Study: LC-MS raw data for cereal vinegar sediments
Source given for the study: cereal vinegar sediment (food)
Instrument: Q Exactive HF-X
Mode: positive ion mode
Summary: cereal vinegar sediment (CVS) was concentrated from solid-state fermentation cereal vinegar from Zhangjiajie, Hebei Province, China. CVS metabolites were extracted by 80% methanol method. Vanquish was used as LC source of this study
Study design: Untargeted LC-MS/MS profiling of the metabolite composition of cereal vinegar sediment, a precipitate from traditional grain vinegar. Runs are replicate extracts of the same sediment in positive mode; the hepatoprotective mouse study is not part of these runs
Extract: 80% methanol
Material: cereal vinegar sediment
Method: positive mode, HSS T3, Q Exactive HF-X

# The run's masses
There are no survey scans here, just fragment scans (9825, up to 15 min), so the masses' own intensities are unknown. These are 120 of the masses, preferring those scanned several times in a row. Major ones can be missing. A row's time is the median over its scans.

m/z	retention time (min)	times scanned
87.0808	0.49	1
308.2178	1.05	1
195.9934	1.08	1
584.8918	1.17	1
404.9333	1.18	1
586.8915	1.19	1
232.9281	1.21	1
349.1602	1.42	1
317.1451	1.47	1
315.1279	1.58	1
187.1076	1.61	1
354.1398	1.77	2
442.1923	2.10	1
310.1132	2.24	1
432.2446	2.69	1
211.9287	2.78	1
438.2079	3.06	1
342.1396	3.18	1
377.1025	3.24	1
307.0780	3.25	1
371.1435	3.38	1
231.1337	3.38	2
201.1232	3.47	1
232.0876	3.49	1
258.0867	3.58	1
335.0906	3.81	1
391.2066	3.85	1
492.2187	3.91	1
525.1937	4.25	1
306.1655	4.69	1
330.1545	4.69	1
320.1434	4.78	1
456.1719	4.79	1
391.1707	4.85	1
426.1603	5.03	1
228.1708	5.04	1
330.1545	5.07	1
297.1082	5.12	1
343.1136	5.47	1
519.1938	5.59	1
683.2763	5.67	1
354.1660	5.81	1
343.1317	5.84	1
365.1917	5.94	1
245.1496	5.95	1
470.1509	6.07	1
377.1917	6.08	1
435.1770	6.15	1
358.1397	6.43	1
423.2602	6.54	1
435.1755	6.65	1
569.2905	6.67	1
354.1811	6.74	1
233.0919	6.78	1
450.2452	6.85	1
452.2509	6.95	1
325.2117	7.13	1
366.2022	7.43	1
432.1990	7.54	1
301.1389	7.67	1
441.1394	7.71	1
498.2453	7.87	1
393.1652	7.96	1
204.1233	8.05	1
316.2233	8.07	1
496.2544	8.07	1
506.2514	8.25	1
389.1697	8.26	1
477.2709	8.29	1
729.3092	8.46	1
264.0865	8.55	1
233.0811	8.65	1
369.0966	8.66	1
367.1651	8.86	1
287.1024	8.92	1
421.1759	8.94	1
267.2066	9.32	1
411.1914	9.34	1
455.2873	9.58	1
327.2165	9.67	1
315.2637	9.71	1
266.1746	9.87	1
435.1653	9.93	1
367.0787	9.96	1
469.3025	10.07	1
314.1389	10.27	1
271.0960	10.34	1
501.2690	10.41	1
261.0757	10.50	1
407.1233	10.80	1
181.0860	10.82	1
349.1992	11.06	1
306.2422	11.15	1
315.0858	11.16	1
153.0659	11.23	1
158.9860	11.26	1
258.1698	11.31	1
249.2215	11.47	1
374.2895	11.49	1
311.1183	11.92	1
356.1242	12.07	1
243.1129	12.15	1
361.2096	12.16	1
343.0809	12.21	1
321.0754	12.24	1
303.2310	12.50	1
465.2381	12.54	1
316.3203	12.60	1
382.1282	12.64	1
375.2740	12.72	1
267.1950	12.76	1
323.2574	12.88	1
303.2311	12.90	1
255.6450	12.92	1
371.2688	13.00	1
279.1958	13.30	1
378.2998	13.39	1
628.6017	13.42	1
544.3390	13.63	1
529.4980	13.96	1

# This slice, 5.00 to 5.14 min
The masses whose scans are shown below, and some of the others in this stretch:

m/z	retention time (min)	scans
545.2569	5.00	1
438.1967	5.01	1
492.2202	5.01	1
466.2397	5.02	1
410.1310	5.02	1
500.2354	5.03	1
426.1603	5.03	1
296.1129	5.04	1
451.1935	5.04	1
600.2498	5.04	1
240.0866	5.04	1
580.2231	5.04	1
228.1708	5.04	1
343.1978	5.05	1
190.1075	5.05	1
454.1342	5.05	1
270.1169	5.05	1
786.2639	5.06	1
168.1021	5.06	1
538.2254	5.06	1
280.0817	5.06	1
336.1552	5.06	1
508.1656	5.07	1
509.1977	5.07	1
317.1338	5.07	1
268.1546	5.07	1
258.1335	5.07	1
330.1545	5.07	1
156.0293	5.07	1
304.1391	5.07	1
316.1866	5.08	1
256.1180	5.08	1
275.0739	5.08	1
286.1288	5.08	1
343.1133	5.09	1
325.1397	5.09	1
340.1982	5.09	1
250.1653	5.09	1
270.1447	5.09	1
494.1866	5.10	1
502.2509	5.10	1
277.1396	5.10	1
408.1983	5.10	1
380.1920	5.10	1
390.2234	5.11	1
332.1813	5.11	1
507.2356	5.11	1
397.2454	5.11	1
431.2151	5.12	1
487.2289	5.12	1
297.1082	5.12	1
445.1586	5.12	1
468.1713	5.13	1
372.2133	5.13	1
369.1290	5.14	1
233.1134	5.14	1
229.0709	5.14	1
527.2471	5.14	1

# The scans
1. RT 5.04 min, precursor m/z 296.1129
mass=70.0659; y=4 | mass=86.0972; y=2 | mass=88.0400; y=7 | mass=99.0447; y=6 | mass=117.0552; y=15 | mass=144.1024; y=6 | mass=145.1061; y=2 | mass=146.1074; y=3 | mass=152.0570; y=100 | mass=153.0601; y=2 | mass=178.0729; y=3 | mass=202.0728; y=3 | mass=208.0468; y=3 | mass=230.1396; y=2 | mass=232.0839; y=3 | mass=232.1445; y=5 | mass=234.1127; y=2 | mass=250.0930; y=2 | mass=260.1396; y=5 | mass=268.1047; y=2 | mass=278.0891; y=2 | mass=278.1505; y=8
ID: Ion formula probably C14H18NO6+. This ion alone may not settle the call.
Peaks: 152.0570 C4H10NO5+ (C10H8O lost) | 144.1024 C7H14NO2+ (C7H4O4 lost) | 117.0552 C5H9O3+ (C9H9NO3 lost) | 99.0447 C5H7O2+ (C9H11NO4 lost) | 88.0400 C3H6NO2+ | 70.0659 C4H8N+

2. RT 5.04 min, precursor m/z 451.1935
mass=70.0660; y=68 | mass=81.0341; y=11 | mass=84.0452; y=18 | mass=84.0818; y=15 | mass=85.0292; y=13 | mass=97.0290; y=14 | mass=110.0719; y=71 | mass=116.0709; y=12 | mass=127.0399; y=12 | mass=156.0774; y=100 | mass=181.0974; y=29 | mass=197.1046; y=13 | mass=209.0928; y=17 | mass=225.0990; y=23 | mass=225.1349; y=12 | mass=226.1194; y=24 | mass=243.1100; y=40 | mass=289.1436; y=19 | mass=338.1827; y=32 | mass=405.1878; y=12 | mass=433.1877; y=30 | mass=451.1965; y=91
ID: Ion formula probably C19H27N6O7+.
Peaks: 451.1965 C19H27N6O7+ precursor | 338.1827 C15H24N5O4+ (C4H3NO3 lost) | 243.1100 C9H15N4O4+ | 226.1194 C10H16N3O3+ | 225.0990 C9H13N4O3+ | 209.0928 C10H13N2O3+ | 197.1046 C8H13N4O2+ | 181.0974 C9H13N2O2+ | 156.0774 C6H10N3O2+ | 127.0399 C6H7O3+ | 116.0709 C5H10NO2+ | 110.0719 C5H8N3+ | 97.0290 C5H5O2+ | 85.0292 C4H5O2+ | 84.0818 C5H10N+ | 84.0452 C4H6NO+ | 81.0341 C5H5O+ | 70.0660 C4H8N+
Possible structures for C19H26N6O7 [M+H]+ (probability): O=C1CCC(C(=O)N2CCCC2C(=O)NC(CO)C(=O)NC(Cc2cnc[nH]2)C(=O)O)N1 (in silico) (10%) | CC=C(NC(=O)C1CCCN1)C(=O)NC(CC(=O)O)C(=O)NC(Cc1cnc[nH]1)C(=O)O (in silico) (3%) | none of these (87%)

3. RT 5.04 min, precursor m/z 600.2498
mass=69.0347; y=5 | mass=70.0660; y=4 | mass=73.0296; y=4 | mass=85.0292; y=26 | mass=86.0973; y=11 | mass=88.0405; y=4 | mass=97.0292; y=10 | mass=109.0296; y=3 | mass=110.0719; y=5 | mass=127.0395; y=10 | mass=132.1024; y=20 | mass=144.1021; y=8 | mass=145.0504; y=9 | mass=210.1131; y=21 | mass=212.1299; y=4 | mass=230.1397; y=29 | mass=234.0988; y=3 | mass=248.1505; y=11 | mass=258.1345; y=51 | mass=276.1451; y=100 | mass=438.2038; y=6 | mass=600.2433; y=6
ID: The ion is C24H42NO16+.
Peaks: 276.1451 C12H22NO6+ | 258.1345 C12H20NO5+ | 248.1505 C11H22NO5+ | 230.1397 C11H20NO4+ | 210.1131 C11H16NO3+ | 145.0504 C6H9O4+ | 144.1021 C7H14NO2+ | 132.1024 C6H14NO2+ | 127.0395 C6H7O3+ | 97.0292 C5H5O2+ | 86.0973 C5H12N+ | 85.0292 C4H5O2+ | 69.0347 C4H5O+

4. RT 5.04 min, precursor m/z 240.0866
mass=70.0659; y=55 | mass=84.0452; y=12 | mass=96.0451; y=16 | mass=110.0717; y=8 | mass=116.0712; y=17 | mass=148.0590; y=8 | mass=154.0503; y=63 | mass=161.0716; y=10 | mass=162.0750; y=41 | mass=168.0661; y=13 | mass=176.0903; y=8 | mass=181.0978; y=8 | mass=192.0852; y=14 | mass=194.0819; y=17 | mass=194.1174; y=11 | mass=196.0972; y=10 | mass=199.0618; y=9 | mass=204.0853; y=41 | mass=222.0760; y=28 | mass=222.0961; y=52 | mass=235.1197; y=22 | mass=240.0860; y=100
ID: Ion formula probably C11H14NO5+.

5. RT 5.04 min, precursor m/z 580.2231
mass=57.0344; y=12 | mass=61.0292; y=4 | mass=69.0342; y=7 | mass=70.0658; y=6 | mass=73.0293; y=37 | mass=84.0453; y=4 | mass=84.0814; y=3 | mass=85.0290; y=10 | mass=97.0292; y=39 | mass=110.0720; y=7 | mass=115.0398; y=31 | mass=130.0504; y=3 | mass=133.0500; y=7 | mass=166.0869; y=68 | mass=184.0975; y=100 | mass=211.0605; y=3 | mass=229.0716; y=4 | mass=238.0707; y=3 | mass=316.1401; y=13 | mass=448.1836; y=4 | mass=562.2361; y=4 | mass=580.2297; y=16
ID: Ion formula probably C24H38NO15+.
Peaks: 580.2297 C24H38NO15+ precursor | 316.1401 C14H22NO7+ | 184.0975 C9H14NO3+ | 166.0869 C9H12NO2+ | 133.0500 C5H9O4+ | 115.0398 C5H7O3+ | 97.0292 C5H5O2+ | 85.0290 C4H5O2+ | 84.0453 C4H6NO+ | 73.0293 C3H5O2+ | 70.0658 C4H8N+ | 69.0342 C4H5O+ | 61.0292 C2H5O2+ | 57.0344 C3H5O+

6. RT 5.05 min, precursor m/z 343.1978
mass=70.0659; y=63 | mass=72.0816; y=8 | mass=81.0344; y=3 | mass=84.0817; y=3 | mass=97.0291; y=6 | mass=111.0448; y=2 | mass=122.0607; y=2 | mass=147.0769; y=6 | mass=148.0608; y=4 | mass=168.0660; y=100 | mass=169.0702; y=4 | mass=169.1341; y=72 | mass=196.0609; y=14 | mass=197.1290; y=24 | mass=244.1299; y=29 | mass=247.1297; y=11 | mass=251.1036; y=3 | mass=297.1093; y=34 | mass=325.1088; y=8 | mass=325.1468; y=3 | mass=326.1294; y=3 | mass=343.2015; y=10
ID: [M+H]+ of C15H26N4O5; a weak lead is Val-Pro-Gln, CC(C)C(N)C(=O)N1CCCC1C(=O)NC(CCC(N)=O)C(=O)O or something close to it.
Peaks: 343.2015 C15H27N4O5+ precursor | 247.1297 C10H19N2O5+ (C5H8N2 lost) | 244.1299 C10H18N3O4+ (C5H9NO lost) | 197.1290 C10H17N2O2+ (C5H10N2O3 lost) | 196.0609 C9H10NO4+ (C6H17N3O lost) | 169.1341 C9H17N2O+ (C6H10N2O4 lost) | 168.0660 C8H10NO3+ (C7H17N3O2 lost) | 148.0608 C5H10NO4+ (C10H17N3O lost) | 147.0769 C5H11N2O3+ (C10H16N2O2 lost) | 97.0291 C5H5O2+ | 72.0816 C4H10N+ | 70.0659 C4H8N+
Possible structures for C15H26N4O5 [M+H]+ (probability): Val-Pro-Gln, CC(C)C(N)C(=O)N1CCCC1C(=O)NC(CCC(N)=O)C(=O)O (16%) | none of these (84%)

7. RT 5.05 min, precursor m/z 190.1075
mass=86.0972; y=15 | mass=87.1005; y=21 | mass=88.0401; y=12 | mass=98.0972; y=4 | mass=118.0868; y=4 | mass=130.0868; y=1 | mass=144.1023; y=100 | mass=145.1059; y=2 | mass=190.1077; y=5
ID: The ion is C8H16NO4+. Class: Carboxylic acids and derivatives.
Peaks: 190.1077 C8H16NO4+ precursor | 144.1023 C7H14NO2+ (CH2O2 lost) | 98.0972 C6H12N+ (C2H4O4 lost) | 88.0401 C3H6NO2+ (C5H10O2 lost) | 86.0972 C5H12N+ (C3H4O4 lost)

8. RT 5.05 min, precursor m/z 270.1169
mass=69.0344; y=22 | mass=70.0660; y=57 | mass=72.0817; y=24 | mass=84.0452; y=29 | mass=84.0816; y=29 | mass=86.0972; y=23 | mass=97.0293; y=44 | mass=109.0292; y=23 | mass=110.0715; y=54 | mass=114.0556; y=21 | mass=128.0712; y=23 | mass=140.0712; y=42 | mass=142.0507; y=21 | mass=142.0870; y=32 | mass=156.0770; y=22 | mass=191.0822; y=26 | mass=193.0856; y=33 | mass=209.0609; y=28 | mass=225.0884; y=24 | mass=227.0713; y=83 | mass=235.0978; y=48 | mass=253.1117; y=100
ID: Ion formula probably C12H17N2O5+. What was isolated is the M+1 isotope of that ion.

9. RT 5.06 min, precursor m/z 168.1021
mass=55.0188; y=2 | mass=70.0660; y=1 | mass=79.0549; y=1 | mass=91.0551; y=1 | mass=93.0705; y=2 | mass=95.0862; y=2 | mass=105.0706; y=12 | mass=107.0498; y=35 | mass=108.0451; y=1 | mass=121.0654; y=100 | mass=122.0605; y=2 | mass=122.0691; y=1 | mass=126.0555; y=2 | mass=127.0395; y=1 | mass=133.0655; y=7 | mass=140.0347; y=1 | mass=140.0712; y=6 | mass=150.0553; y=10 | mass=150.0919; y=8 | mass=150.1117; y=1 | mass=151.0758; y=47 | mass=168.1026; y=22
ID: The ion is C9H14NO2+.
Peaks: 168.1026 C9H14NO2+ precursor | 151.0758 C9H11O2+ (NH3 lost) | 150.0919 C9H12NO+ (H2O lost) | 140.0712 C7H10NO2+ (C2H4 lost) | 133.0655 C9H9O+ (H2O + NH3 lost) | 121.0654 C8H9O+ (CH5NO lost) | 107.0498 C7H7O+ (C2H7NO lost) | 105.0706 C8H9+ (CH5NO2 lost)

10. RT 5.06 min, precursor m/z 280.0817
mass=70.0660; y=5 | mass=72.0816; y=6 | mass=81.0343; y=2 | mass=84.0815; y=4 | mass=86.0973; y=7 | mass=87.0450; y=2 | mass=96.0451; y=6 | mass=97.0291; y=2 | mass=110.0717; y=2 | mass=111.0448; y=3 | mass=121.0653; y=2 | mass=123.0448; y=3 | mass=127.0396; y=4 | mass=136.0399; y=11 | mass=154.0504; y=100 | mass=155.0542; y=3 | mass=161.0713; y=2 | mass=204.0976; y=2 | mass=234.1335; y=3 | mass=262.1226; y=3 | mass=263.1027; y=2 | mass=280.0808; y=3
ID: Ion formula probably C13H14NO6+.
Peaks: 280.0808 C13H14NO6+ precursor | 154.0504 C7H8NO3+ (C6H6O3 lost) | 136.0399 C7H6NO2+ (C6H8O4 lost) | 127.0396 C6H7O3+ (C7H7NO3 lost) | 96.0451 C5H6NO+ (C8H8O5 lost) | 70.0660 C4H8N+

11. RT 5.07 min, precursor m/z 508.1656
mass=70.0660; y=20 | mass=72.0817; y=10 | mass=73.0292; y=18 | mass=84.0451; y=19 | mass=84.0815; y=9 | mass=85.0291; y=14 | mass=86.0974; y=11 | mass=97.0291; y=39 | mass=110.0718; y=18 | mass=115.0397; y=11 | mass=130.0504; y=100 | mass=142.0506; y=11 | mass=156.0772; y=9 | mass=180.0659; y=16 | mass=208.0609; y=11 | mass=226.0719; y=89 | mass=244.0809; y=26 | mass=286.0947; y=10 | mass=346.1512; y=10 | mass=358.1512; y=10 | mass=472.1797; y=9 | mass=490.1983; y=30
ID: The ion is C20H30NO14+.
Peaks: 358.1512 C16H24NO8+ (C4H6O6 lost) | 346.1512 C15H24NO8+ (C5H6O6 lost) | 226.0719 C10H12NO5+ | 208.0609 C10H10NO4+ | 180.0659 C9H10NO3+ | 142.0506 C6H8NO3+ | 130.0504 C5H8NO3+ | 115.0397 C5H7O3+ | 97.0291 C5H5O2+ | 86.0974 C5H12N+ | 85.0291 C4H5O2+ | 84.0815 C5H10N+ | 84.0451 C4H6NO+ | 73.0292 C3H5O2+ | 72.0817 C4H10N+ | 70.0660 C4H8N+

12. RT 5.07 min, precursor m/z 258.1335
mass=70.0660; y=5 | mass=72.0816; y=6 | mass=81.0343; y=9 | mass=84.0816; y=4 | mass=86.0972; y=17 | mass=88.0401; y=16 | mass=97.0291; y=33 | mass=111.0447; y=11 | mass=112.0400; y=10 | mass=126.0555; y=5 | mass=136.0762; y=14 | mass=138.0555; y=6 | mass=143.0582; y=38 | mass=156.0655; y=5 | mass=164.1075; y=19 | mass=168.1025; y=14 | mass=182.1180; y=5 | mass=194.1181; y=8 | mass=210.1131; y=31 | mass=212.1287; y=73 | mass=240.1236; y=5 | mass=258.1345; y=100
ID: The ion is C12H20NO5+. Class: Carboxylic acids and derivatives.
Peaks: 258.1345 C12H20NO5+ precursor | 240.1236 C12H18NO4+ (H2O lost) | 212.1287 C11H18NO3+ (CH2O2 lost) | 210.1131 C11H16NO3+ (CH4O2 lost) | 194.1181 C11H16NO2+ (CH2O2 + H2O lost) | 182.1180 C10H16NO2+ (C2H4O3 lost) | 168.1025 C9H14NO2+ (C3H6O3 lost) | 164.1075 C10H14NO+ (C2H6O4 lost) | 156.0655 C7H10NO3+ (C5H10O2 lost) | 138.0555 C7H8NO2+ (C5H12O3 lost) | 136.0762 C8H10NO+ (C4H10O4 lost) | 126.0555 C6H8NO2+ (C6H12O3 lost) | 112.0400 C5H6NO2+ (C7H14O3 lost) | 111.0447 C6H7O2+ (C6H13NO3 lost) | 97.0291 C5H5O2+ (C7H15NO3 lost) | 88.0401 C3H6NO2+ (C9H14O3 lost) | 86.0972 C5H12N+ (C7H8O5 lost) | 84.0816 C5H10N+ (C7H10O5 lost) | 81.0343 C5H5O+ (C7H15NO4 lost) | 72.0816 C4H10N+ (C8H10O5 lost) | 70.0660 C4H8N+ (C8H12O5 lost)

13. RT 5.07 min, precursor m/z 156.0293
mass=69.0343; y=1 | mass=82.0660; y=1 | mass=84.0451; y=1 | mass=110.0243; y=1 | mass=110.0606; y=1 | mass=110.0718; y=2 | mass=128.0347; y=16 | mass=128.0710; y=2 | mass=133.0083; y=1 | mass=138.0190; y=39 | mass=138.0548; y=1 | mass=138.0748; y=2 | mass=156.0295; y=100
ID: Ion C6H6NO4+, likely [M+H]+ of C6H5NO4; structure open.
Peaks: 156.0295 C6H6NO4+ precursor | 138.0190 C6H4NO3+ (H2O lost) | 128.0347 C5H6NO3+ (CO lost)

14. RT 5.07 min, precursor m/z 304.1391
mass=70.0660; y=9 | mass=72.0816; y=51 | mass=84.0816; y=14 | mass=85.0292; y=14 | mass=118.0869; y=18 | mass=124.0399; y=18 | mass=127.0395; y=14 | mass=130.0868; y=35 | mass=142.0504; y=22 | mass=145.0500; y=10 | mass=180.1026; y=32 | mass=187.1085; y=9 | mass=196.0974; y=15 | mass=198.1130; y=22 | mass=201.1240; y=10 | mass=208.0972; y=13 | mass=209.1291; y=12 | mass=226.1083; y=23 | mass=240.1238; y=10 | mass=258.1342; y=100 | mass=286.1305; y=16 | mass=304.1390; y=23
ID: The ion is C13H22NO7+.
Peaks: 304.1390 C13H22NO7+ precursor | 286.1305 C13H20NO6+ (H2O lost) | 258.1342 C12H20NO5+ (CH2O2 lost) | 240.1238 C12H18NO4+ (CH2O2 + H2O lost) | 226.1083 C11H16NO4+ (C2H6O3 lost) | 208.0972 C11H14NO3+ | 198.1130 C10H16NO3+ (C3H6O4 lost) | 196.0974 C10H14NO3+ (C3H8O4 lost) | 180.1026 C10H14NO2+ (C3H8O5 lost) | 145.0500 C6H9O4+ (C7H13NO3 lost) | 142.0504 C6H8NO3+ (C7H14O4 lost) | 130.0868 C6H12NO2+ (C7H10O5 lost) | 127.0395 C6H7O3+ (C7H15NO4 lost) | 124.0399 C6H6NO2+ (C7H16O5 lost) | 118.0869 C5H12NO2+ (C8H10O5 lost) | 85.0292 C4H5O2+ | 84.0816 C5H10N+ | 72.0816 C4H10N+ | 70.0660 C4H8N+

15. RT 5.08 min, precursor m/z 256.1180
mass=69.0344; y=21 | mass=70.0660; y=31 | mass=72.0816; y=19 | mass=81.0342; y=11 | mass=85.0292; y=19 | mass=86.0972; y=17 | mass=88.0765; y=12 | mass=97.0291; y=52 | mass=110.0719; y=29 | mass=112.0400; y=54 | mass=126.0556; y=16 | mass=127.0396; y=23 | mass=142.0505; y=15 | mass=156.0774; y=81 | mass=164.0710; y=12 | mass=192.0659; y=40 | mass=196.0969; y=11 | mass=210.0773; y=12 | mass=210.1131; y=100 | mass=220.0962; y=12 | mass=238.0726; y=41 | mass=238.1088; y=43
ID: The ion is C12H18NO5+.
Peaks: 238.1088 C12H16NO4+ (H2O lost) | 210.1131 C11H16NO3+ (CH2O2 lost) | 210.0773 C10H12NO4+ (C2H6O lost) | 196.0969 C10H14NO3+ (C2H4O2 lost) | 192.0659 C10H10NO3+ | 164.0710 C9H10NO2+ (C3H8O3 lost) | 142.0505 C6H8NO3+ (C6H10O2 lost) | 127.0396 C6H7O3+ (C6H11NO2 lost) | 126.0556 C6H8NO2+ (C6H10O3 lost) | 112.0400 C5H6NO2+ (C7H12O3 lost) | 97.0291 C5H5O2+ (C7H13NO3 lost) | 88.0765 C4H10NO+ (C8H8O4 lost) | 86.0972 C5H12N+ (C7H6O5 lost) | 85.0292 C4H5O2+ (C8H13NO3 lost) | 81.0342 C5H5O+ (C7H13NO4 lost) | 72.0816 C4H10N+ (C8H8O5 lost) | 70.0660 C4H8N+ (C8H10O5 lost) | 69.0344 C4H5O+ (C8H13NO4 lost)

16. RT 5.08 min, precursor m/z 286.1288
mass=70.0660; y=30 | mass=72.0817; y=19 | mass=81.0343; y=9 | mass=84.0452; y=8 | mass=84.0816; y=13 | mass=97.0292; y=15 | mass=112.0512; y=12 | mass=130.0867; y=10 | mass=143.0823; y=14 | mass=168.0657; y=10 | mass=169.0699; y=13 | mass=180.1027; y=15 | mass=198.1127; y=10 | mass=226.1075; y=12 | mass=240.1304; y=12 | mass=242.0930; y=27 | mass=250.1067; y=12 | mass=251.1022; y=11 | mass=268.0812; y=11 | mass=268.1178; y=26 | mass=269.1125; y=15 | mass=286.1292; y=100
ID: The ion is C13H20NO6+. This ion alone may not settle the call.
Peaks: 286.1292 C13H20NO6+ precursor | 226.1075 C11H16NO4+ (C2H4O2 lost) | 198.1127 C10H16NO3+ (C3H4O3 lost) | 180.1027 C10H14NO2+ (C3H6O4 lost) | 168.0657 C8H10NO3+ (C5H10O3 lost) | 130.0867 C6H12NO2+ (C7H8O4 lost) | 97.0292 C5H5O2+ (C8H15NO4 lost) | 84.0816 C5H10N+ | 84.0452 C4H6NO+ | 81.0343 C5H5O+ | 72.0817 C4H10N+ | 70.0660 C4H8N+

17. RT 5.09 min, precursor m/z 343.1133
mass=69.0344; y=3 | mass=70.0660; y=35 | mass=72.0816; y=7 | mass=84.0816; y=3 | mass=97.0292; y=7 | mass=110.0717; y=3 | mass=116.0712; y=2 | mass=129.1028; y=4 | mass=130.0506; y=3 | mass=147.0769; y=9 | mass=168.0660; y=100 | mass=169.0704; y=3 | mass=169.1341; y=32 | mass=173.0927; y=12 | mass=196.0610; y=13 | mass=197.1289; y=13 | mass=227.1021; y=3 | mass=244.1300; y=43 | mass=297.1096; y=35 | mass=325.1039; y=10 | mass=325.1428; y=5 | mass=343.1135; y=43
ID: Ion C14H19N2O8+, likely [M+H]+ of C14H18N2O8; structure open. Class: Carboxylic acids and derivatives.
Peaks: 343.1135 C14H19N2O8+ precursor | 325.1039 C14H17N2O7+ (H2O lost) | 297.1096 C13H17N2O6+ (CH2O2 lost) | 197.1289 C10H17N2O2+ (C4H2O6 lost) | 196.0610 C9H10NO4+ (C5H9NO4 lost) | 173.0927 C7H13N2O3+ (C7H6O5 lost) | 168.0660 C8H10NO3+ (C6H9NO5 lost) | 147.0769 C5H11N2O3+ (C9H8O5 lost) | 97.0292 C5H5O2+ | 72.0816 C4H10N+ | 70.0660 C4H8N+

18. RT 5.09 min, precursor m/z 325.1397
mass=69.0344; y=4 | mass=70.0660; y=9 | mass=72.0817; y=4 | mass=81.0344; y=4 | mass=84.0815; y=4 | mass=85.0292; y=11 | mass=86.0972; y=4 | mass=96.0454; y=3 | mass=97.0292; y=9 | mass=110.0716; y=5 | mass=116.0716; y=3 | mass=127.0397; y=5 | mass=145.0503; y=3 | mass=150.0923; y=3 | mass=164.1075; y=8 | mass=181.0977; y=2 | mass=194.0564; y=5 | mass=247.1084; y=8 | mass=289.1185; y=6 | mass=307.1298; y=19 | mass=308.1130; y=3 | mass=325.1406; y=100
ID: Ion formula probably C15H21N2O6+.
Peaks: 325.1406 C15H21N2O6+ precursor | 308.1130 C15H18NO6+ (NH3 lost) | 307.1298 C15H19N2O5+ (H2O lost) | 289.1185 C15H17N2O4+ (2 H2O lost) | 247.1084 C13H15N2O3+ (C2H6O3 lost) | 181.0977 C9H13N2O2+ (C6H8O4 lost) | 164.1075 C10H14NO+ (C5H7NO5 lost) | 150.0923 C9H12NO+ (C6H9NO5 lost) | 145.0503 C6H9O4+ (C9H12N2O2 lost) | 127.0397 C6H7O3+ (C9H14N2O3 lost) | 116.0716 C5H10NO2+ | 97.0292 C5H5O2+ | 96.0454 C5H6NO+ | 86.0972 C5H12N+ | 85.0292 C4H5O2+ | 84.0815 C5H10N+ | 81.0344 C5H5O+ | 72.0817 C4H10N+ | 70.0660 C4H8N+ | 69.0344 C4H5O+

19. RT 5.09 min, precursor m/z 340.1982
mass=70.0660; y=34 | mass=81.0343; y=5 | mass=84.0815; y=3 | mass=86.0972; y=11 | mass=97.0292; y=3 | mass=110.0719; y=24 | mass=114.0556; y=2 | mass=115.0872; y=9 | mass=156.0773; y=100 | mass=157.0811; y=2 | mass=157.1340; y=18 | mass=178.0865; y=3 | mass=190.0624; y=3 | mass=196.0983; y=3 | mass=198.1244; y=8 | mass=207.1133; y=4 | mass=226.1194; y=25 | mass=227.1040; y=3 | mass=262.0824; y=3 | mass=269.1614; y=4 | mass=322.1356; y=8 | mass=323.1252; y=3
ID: Ion C15H26N5O4+, likely [M+H]+ of C15H25N5O4; structure open.
Peaks: 269.1614 C12H21N4O3+ (C3H5NO lost) | 226.1194 C10H16N3O3+ (C5H10N2O lost) | 207.1133 C11H15N2O2+ (C4H11N3O2 lost) | 198.1244 C9H16N3O2+ (C6H10N2O2 lost) | 157.1340 C8H17N2O+ (C7H9N3O3 lost) | 156.0773 C6H10N3O2+ (C9H16N2O2 lost) | 115.0872 C5H11N2O+ | 110.0719 C5H8N3+ | 86.0972 C5H12N+ | 81.0343 C5H5O+ | 70.0660 C4H8N+

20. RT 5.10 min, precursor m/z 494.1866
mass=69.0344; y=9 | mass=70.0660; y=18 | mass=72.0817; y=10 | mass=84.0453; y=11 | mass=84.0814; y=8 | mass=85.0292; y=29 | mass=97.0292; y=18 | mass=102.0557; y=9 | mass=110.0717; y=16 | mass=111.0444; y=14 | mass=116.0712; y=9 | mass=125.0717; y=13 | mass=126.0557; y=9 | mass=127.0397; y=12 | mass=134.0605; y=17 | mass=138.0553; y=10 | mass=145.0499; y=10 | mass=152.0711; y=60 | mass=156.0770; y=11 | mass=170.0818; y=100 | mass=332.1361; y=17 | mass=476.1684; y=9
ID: Ion C20H32NO13+, likely [M+H]+ of C20H31NO13; structure open.
Peaks: 332.1361 C14H22NO8+ (C6H10O5 lost) | 170.0818 C8H12NO3+ | 152.0711 C8H10NO2+ | 145.0499 C6H9O4+ | 138.0553 C7H8NO2+ | 134.0605 C8H8NO+ | 127.0397 C6H7O3+ | 126.0557 C6H8NO2+ | 116.0712 C5H10NO2+ | 111.0444 C6H7O2+ | 102.0557 C4H8NO2+ | 97.0292 C5H5O2+ | 85.0292 C4H5O2+ | 84.0814 C5H10N+ | 84.0453 C4H6NO+ | 72.0817 C4H10N+ | 70.0660 C4H8N+ | 69.0344 C4H5O+

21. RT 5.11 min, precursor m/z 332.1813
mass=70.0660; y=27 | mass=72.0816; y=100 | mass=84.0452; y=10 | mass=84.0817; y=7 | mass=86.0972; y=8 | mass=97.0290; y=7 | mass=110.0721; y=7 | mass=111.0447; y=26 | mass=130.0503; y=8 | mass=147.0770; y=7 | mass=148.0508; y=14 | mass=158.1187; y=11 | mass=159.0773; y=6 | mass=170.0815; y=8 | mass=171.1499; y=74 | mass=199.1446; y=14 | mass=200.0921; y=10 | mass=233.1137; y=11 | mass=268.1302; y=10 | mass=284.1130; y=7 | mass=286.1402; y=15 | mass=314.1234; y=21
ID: Ion C14H26N3O6+, likely [M+H]+ of C14H25N3O6; structure open.
Peaks: 286.1402 C12H20N3O5+ (C2H6O lost) | 268.1302 C12H18N3O4+ | 233.1137 C9H17N2O5+ (C5H9NO lost) | 200.0921 C9H14NO4+ (C5H12N2O2 lost) | 199.1446 C10H19N2O2+ (C4H7NO4 lost) | 171.1499 C9H19N2O+ (C5H7NO5 lost) | 170.0815 C8H12NO3+ (C6H14N2O3 lost) | 159.0773 C6H11N2O3+ (C8H15NO3 lost) | 158.1187 C8H16NO2+ (C6H10N2O4 lost) | 148.0508 C7H6N3O+ | 147.0770 C5H11N2O3+ (C9H15NO3 lost) | 130.0503 C5H8NO3+ | 111.0447 C6H7O2+ | 110.0721 C5H8N3+ | 97.0290 C5H5O2+ | 86.0972 C5H12N+ | 84.0817 C5H10N+ | 84.0452 C4H6NO+ | 72.0816 C4H10N+ | 70.0660 C4H8N+

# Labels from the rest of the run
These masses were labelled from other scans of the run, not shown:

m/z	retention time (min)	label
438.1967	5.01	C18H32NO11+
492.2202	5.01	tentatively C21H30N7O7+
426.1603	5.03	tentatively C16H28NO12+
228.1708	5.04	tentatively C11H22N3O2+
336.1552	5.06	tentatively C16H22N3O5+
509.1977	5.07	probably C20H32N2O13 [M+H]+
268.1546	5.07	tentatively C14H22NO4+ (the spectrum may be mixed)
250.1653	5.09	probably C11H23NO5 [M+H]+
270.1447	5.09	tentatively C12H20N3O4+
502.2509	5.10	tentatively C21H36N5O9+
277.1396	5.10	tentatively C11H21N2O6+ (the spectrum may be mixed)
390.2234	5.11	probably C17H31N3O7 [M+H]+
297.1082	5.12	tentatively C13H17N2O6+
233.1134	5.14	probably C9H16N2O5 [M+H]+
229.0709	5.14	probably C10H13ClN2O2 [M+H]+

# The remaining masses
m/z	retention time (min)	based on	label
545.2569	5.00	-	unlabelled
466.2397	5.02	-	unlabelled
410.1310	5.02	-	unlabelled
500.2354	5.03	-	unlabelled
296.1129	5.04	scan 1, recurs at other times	tentatively C14H18NO6+ (perhaps background, or a peak's tail)
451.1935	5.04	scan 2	tentatively C19H27N6O7+
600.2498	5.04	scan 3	C24H42NO16+
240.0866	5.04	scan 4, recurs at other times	tentatively C11H14NO5+ (perhaps background, or a peak's tail)
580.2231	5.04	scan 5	tentatively C24H38NO15+
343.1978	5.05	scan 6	tentatively Val-Pro-Gln or an isomer, C15H26N4O5 [M+H]+
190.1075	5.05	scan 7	C8H16NO4+
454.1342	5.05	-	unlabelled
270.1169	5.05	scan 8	perhaps an isotope peak of C12H17N2O5+
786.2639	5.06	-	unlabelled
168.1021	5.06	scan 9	C9H14NO2+
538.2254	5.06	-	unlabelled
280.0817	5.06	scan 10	tentatively C13H14NO6+
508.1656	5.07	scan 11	C20H30NO14+
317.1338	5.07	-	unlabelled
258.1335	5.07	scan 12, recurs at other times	C12H20NO5+ (perhaps background, or a peak's tail)
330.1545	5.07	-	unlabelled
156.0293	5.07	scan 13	probably C6H5NO4 [M+H]+
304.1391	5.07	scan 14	C13H22NO7+
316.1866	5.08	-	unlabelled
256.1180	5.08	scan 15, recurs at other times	C12H18NO5+ (perhaps background, or a peak's tail)
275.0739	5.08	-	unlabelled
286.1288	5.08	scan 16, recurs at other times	probably C13H20NO6+ (perhaps background, or a peak's tail)
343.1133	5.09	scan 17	probably C14H18N2O8 [M+H]+
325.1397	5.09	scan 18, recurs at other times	tentatively C15H21N2O6+ (perhaps background, or a peak's tail)
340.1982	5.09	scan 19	probably C15H25N5O4 [M+H]+
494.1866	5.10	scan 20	probably C20H31NO13 [M+H]+
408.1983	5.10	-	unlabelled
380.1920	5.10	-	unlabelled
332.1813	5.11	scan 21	probably C14H25N3O6 [M+H]+
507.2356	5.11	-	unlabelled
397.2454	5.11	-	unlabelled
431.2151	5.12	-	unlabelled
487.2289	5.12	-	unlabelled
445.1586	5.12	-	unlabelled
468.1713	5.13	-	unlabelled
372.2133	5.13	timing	probably [M+H-H2O]+ of the molecule that gives 390.2234 (C17H31N3O7)
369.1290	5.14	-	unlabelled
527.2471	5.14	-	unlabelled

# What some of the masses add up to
- At 5.11 min, 2 masses probably come from one molecule, C17H31N3O7: 390.2234 [M+H]+ and 372.2133 [M+H-H2O]+.